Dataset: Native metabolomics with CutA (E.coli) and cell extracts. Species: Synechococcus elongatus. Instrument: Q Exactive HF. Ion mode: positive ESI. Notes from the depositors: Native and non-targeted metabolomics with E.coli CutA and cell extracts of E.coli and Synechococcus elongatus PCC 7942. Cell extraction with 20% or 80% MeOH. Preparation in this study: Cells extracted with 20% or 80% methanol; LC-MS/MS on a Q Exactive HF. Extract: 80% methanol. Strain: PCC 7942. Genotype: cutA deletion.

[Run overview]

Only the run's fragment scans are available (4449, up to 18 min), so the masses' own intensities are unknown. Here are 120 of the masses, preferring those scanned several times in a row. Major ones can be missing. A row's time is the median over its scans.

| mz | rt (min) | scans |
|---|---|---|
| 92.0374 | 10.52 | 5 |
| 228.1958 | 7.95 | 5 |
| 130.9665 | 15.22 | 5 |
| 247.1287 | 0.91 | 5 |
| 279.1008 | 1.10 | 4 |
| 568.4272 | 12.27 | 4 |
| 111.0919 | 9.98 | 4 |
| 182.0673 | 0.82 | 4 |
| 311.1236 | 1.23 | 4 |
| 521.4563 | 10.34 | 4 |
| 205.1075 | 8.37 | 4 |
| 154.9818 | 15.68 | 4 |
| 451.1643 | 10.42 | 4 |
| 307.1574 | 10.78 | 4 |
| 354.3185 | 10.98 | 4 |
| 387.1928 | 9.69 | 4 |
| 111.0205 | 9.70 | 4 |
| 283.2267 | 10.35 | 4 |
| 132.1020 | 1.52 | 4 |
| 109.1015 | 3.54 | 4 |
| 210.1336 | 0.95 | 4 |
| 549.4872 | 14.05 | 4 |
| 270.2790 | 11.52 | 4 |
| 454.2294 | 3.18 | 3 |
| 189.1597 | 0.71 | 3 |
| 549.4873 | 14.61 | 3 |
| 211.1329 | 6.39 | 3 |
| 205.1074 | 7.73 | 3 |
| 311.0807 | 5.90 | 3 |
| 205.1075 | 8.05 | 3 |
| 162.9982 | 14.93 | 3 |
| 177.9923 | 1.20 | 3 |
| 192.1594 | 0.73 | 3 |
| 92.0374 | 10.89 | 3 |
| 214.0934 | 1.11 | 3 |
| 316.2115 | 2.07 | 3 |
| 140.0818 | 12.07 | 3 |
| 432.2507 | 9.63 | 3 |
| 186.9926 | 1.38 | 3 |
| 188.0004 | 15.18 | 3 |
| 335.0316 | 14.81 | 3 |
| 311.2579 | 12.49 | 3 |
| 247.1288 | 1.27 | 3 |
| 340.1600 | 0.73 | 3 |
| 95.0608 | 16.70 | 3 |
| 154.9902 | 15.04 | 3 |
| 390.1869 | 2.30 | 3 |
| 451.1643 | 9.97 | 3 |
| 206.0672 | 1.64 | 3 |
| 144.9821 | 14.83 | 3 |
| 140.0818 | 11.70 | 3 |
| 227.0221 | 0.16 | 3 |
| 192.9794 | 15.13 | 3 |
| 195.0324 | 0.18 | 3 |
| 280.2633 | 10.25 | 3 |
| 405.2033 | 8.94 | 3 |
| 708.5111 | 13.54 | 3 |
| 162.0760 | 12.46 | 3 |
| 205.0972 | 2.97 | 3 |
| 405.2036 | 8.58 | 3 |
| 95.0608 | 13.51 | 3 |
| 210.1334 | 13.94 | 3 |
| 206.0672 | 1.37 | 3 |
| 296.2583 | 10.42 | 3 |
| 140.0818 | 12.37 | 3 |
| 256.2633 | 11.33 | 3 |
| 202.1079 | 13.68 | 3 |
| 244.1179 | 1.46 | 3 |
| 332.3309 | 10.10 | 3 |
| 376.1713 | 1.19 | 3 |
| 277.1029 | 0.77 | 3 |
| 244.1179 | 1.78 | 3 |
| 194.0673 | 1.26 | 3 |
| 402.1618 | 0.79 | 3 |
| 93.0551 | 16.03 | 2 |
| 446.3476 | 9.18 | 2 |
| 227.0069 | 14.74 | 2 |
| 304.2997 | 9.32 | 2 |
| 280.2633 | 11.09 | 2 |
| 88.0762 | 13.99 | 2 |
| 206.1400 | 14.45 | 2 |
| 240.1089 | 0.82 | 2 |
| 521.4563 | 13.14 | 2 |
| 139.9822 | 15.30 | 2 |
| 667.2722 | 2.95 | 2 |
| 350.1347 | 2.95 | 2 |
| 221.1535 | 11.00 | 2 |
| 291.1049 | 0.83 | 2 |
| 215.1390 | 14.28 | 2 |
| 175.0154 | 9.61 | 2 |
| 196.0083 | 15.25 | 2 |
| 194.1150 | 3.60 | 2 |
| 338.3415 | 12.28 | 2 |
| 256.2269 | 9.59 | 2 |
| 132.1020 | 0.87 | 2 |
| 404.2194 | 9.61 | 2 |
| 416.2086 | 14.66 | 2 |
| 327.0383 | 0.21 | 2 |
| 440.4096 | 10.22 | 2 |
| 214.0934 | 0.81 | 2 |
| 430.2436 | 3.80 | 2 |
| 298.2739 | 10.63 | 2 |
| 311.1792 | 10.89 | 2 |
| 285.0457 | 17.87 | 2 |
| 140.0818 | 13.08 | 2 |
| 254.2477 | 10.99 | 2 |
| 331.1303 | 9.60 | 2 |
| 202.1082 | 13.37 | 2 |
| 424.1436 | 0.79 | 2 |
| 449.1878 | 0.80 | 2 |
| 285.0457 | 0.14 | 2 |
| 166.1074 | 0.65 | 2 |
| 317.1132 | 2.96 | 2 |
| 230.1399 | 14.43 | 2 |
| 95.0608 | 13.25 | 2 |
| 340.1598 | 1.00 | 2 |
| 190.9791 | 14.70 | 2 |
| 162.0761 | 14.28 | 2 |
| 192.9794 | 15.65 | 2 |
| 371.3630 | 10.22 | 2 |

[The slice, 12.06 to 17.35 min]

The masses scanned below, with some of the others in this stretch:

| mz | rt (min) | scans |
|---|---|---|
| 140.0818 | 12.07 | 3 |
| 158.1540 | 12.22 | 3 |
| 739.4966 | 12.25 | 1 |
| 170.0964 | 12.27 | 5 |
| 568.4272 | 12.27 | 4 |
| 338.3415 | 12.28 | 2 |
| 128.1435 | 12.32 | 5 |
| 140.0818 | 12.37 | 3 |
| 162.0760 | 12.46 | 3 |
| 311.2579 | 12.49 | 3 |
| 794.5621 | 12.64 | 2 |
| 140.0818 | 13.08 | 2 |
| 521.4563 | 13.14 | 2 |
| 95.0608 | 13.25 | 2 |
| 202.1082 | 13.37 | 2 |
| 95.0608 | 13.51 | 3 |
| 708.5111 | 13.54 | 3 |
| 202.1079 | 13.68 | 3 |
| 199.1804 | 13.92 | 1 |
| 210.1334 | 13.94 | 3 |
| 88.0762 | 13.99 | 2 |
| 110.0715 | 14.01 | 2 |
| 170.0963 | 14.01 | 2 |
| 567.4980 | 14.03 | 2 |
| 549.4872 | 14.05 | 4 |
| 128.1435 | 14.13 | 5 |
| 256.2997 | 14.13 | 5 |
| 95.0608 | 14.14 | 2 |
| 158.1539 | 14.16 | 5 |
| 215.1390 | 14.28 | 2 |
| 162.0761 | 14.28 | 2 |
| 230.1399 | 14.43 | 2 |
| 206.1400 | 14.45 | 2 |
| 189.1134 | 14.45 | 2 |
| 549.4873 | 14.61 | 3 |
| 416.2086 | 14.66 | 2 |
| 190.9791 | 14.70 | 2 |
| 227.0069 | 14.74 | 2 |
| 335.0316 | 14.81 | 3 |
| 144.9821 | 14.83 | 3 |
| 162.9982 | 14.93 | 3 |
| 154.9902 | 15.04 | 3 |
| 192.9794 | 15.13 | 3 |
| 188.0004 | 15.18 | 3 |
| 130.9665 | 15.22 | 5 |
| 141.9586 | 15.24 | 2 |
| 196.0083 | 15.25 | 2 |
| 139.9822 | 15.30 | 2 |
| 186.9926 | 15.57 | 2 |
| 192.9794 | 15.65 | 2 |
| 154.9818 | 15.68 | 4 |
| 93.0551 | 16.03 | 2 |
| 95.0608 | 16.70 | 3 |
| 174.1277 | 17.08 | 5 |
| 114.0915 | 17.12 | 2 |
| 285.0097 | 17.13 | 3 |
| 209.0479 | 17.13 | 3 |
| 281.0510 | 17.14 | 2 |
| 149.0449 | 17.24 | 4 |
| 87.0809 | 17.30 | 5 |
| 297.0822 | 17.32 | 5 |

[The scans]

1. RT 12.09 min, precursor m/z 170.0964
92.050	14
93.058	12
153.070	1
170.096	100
The ion is C12H12N+. Confidence 1.00. Likely class: Benzene and substituted derivatives.
Fragment ions: 92.050: C6H6N+ | 93.058: C6H7N+• | 153.070: C12H9+ | 170.096: precursor

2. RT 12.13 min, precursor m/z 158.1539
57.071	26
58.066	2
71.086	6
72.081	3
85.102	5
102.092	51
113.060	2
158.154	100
C9H20NO+; most likely C9H19NO as [M+H]+. No structure assigned. Confidence 0.95.
Fragment ions: 57.071: C4H9+ | 71.086: C5H11+ | 72.081: C4H10N+ | 85.102: C6H13+ | 102.092: C5H12NO+ | 158.154: precursor

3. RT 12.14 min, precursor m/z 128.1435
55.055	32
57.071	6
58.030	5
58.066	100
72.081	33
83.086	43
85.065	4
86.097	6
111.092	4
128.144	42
C8H18N+; most likely C8H17N as [M+H]+. No structure assigned. Confidence 0.91. Likely class: Organonitrogen compounds.
Fragment ions: 55.055: C4H7+ | 57.071: C4H9+ | 58.066: C3H8N+ | 72.081: C4H10N+ | 83.086: C6H11+ | 86.097: C5H12N+ | 128.144: precursor
Possible structures for C8H17N [M+H]+ (probability): N-ethylhex-2-en-1-amine, CCCC=CCNCC, p=0.10 | N,N,4-trimethylpent-3-en-1-amine, CC(C)=CCCN(C)C, p=0.08 | other, p=0.82

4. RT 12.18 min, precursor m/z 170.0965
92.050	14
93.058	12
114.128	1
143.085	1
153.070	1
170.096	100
The ion is C12H12N+. Confidence 1.00. Likely class: Benzene and substituted derivatives.
Fragment ions: 92.050: C6H6N+ | 93.058: C6H7N+• | 153.070: C12H9+ | 170.096: precursor

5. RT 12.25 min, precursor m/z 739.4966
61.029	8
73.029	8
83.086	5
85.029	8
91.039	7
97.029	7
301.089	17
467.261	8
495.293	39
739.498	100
Small ions: 97.029 C5H5O2+, 91.039 C3H7O3+, 85.029 C4H5O2+, 83.086 C6H11+, 73.029 C3H5O2+, 61.029 C2H5O2+. Formula candidates: C39H72NaO11+ 0.21. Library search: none.

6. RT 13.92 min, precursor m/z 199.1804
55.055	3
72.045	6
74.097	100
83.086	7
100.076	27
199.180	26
C11H23N2O+; most likely C11H22N2O as [M+H]+. No structure assigned. Confidence 0.96. Likely class: Organic carbonic acids and derivatives.
Fragment ions: 72.045: C3H6NO+ | 74.097: C4H12N+ | 83.086: C6H11+ | 100.076: C5H10NO+ | 199.180: precursor
Possible structures for C11H22N2O [M+H]+ (probability): 3-cyclohexyl-1,1-diethylurea, CCN(CC)C(=O)NC1CCCCC1, p=0.20 | other, p=0.80

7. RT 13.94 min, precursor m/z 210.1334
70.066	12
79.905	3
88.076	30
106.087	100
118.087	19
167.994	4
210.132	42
The ion is C8H20NO5+. Confidence 1.00. Likely class: Organonitrogen compounds.
Fragment ions: 70.066: C4H8N+ | 88.076: C4H10NO+ | 106.087: C4H12NO2+ | 118.087: C5H12NO2+ | 210.132: precursor

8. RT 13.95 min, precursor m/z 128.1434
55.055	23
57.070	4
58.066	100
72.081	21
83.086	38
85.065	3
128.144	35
C8H18N+; most likely C8H17N as [M+H]+. No structure assigned. Confidence 0.91. Likely class: Organonitrogen compounds.
Fragment ions: 55.055: C4H7+ | 58.066: C3H8N+ | 72.081: C4H10N+ | 83.086: C6H11+ | 128.144: precursor
Possible structures for C8H17N [M+H]+ (probability): N-ethylhex-2-en-1-amine, CCCC=CCNCC, p=0.10 | N,N,4-trimethylpent-3-en-1-amine, CC(C)=CCCN(C)C, p=0.08 | other, p=0.82

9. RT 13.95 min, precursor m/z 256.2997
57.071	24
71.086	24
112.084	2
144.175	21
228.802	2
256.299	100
The ion is C17H38N+. Confidence 1.00. Likely class: Organonitrogen compounds.
Fragment ions: 57.071: C4H9+ | 71.086: C5H11+ | 144.175: C9H22N+ | 256.299: precursor

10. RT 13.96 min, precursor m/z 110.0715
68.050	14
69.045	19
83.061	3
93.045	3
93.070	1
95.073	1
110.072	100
The ion is C5H8N3+. Confidence 1.00.
Fragment ions: 68.050: C4H6N+ | 69.045: C3H5N2+ | 83.061: C4H7N2+ | 93.045: C5H5N2+ | 110.072: precursor

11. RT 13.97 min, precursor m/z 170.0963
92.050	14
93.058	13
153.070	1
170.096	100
The ion is C12H12N+. Confidence 1.00. Likely class: Benzene and substituted derivatives.
Fragment ions: 92.050: C6H6N+ | 93.058: C6H7N+• | 153.070: C12H9+ | 170.096: precursor

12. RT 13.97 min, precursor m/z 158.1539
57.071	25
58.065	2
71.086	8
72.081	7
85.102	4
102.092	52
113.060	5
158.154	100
C9H20NO+; most likely C9H19NO as [M+H]+. No structure assigned. Confidence 0.94.
Fragment ions: 57.071: C4H9+ | 71.086: C5H11+ | 72.081: C4H10N+ | 85.102: C6H13+ | 102.092: C5H12NO+ | 158.154: precursor

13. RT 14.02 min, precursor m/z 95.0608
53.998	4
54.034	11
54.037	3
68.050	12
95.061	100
The ion is C5H7N2+. Confidence 0.93.
Fragment ions: 54.034: C3H4N+ | 68.050: C4H6N+ | 95.061: precursor

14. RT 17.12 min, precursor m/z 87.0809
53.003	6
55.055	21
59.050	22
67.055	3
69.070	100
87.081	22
C5H11O+; most likely C5H10O as [M+H]+. No structure assigned. Confidence 0.89.
Fragment ions: 55.055: C4H7+ | 59.050: C3H7O+ | 69.070: C5H9+ | 87.081: precursor
Possible structures for C5H10O [M+H]+ (probability): Pentanal, CCCCC=O, p=0.20 | Cyclopentanol, OC1CCCC1, p=0.06 | 1-Penten-3-ol, C=CC(O)CC, p=0.05 | Tetrahydropyran, C1CCOCC1, p=0.05 | other, p=0.64

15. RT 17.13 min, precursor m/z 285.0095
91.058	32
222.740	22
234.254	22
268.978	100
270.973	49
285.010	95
Reads as inorganic or metal-containing ion. Confidence 0.80.

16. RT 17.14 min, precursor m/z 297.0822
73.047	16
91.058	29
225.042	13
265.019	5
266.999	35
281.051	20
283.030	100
Reads as iron adduct ion (FeC10H25O4S+). Confidence 0.68.

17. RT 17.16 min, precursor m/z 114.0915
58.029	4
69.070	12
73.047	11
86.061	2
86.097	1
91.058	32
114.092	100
C6H12NO+; most likely C6H11NO as [M+H]+. No structure assigned.

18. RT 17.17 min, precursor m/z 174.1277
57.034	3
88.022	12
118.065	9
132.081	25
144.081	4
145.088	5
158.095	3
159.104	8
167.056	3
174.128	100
[M+H]+ of C12H15N, probably 2,2,4-Trimethyl-1,2-dihydroquinoline, CC1=CC(C)(C)Nc2ccccc21. Confidence 0.82.
Fragment ions: 118.065: C8H8N+ | 132.081: C9H10N+ | 144.081: C10H10N+ | 145.088: C10H11N+• | 159.104: C11H13N+• | 174.128: precursor
Possible structures for C12H15N [M+H]+ (probability): 2,2,4-Trimethyl-1,2-dihydroquinoline, CC1=CC(C)(C)Nc2ccccc21, p=0.82 | other, p=0.18

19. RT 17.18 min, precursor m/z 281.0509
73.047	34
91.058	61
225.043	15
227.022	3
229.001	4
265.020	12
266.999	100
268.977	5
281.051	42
Reads as siloxane background ion. Confidence 0.95.

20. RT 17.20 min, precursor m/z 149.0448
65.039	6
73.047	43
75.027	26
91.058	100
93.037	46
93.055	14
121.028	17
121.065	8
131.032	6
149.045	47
Small ions: 93.055 C3H9O3+. Formula: undetermined. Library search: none.

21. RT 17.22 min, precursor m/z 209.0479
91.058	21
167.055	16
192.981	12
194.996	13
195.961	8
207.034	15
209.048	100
Reads as siloxane background ion. Confidence 0.95.

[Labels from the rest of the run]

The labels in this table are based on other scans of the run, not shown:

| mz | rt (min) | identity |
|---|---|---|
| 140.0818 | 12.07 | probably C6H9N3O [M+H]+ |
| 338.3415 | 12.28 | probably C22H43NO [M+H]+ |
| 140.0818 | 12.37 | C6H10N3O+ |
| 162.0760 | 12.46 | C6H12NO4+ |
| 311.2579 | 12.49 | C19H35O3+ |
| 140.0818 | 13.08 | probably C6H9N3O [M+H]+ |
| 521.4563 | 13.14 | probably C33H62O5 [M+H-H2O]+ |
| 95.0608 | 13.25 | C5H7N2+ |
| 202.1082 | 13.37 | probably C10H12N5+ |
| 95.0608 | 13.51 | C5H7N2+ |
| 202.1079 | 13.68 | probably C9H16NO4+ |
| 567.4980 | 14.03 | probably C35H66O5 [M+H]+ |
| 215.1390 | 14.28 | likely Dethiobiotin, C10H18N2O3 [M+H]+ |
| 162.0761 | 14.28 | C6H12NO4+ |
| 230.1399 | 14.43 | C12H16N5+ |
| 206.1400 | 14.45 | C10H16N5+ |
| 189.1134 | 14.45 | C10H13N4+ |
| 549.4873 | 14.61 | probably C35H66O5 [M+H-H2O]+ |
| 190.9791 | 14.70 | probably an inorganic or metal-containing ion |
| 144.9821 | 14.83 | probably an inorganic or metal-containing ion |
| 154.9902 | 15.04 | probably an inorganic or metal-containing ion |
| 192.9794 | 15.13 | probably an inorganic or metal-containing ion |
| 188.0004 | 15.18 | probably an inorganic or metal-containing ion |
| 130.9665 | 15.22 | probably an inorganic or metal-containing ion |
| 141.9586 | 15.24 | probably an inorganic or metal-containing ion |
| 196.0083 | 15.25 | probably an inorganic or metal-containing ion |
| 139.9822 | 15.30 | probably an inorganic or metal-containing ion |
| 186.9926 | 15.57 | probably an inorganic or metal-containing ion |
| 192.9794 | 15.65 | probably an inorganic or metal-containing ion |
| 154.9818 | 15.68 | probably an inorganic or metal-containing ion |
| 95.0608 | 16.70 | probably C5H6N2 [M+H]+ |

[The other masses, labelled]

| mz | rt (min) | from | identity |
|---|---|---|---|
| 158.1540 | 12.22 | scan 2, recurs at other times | probably C9H19NO [M+H]+ (perhaps background, or a peak's tail) |
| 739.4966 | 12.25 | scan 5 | unlabelled |
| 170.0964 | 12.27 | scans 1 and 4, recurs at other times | C12H12N+ (perhaps background, or a peak's tail) |
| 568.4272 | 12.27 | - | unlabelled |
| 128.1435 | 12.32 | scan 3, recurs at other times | probably C8H17N [M+H]+ (perhaps background, or a peak's tail) |
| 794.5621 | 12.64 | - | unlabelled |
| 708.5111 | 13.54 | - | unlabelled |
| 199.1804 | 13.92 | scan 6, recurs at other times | probably C11H22N2O [M+H]+ (perhaps background, or a peak's tail) |
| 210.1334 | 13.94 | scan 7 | C8H20NO5+ |
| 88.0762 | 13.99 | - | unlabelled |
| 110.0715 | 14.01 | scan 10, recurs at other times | C5H8N3+ (perhaps background, or a peak's tail) |
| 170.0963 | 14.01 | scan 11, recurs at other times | C12H12N+ (perhaps background, or a peak's tail) |
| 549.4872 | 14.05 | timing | probably [M+H-H2O]+ of the molecule that gives 567.4980 (C35H66O5) |
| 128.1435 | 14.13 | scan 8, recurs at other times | probably C8H17N [M+H]+ (perhaps background, or a peak's tail) |
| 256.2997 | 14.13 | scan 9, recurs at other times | C17H38N+ (perhaps background, or a peak's tail) |
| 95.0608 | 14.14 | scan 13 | C5H7N2+ |
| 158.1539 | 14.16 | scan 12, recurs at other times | probably C9H19NO [M+H]+ (perhaps background, or a peak's tail) |
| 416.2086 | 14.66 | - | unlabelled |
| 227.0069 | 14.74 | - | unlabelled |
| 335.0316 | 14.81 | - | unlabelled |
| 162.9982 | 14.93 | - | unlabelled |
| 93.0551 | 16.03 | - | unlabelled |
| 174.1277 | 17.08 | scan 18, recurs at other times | likely 2,2,4-Trimethyl-1,2-dihydroquinoline, C12H15N [M+H]+, usually a lab contaminant (perhaps background, or a peak's tail) |
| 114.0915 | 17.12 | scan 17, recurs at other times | probably C6H11NO [M+H]+ (perhaps background, or a peak's tail) |
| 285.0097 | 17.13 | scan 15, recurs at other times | probably an inorganic or metal-containing ion (perhaps background, or a peak's tail) |
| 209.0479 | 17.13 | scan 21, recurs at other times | probably a siloxane background ion (perhaps background, or a peak's tail) |
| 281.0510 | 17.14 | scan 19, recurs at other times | probably a siloxane background ion (perhaps background, or a peak's tail) |
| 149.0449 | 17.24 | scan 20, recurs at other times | unlabelled (perhaps background, or a peak's tail) |
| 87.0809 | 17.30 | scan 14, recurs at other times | probably C5H10O [M+H]+ (perhaps background, or a peak's tail) |
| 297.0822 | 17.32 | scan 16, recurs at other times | probably an iron adduct ion (perhaps background, or a peak's tail) |

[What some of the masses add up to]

- At 14.03 min, 2 masses probably come from one molecule, C35H66O5: 567.4980 [M+H]+ and 549.4872 [M+H-H2O]+.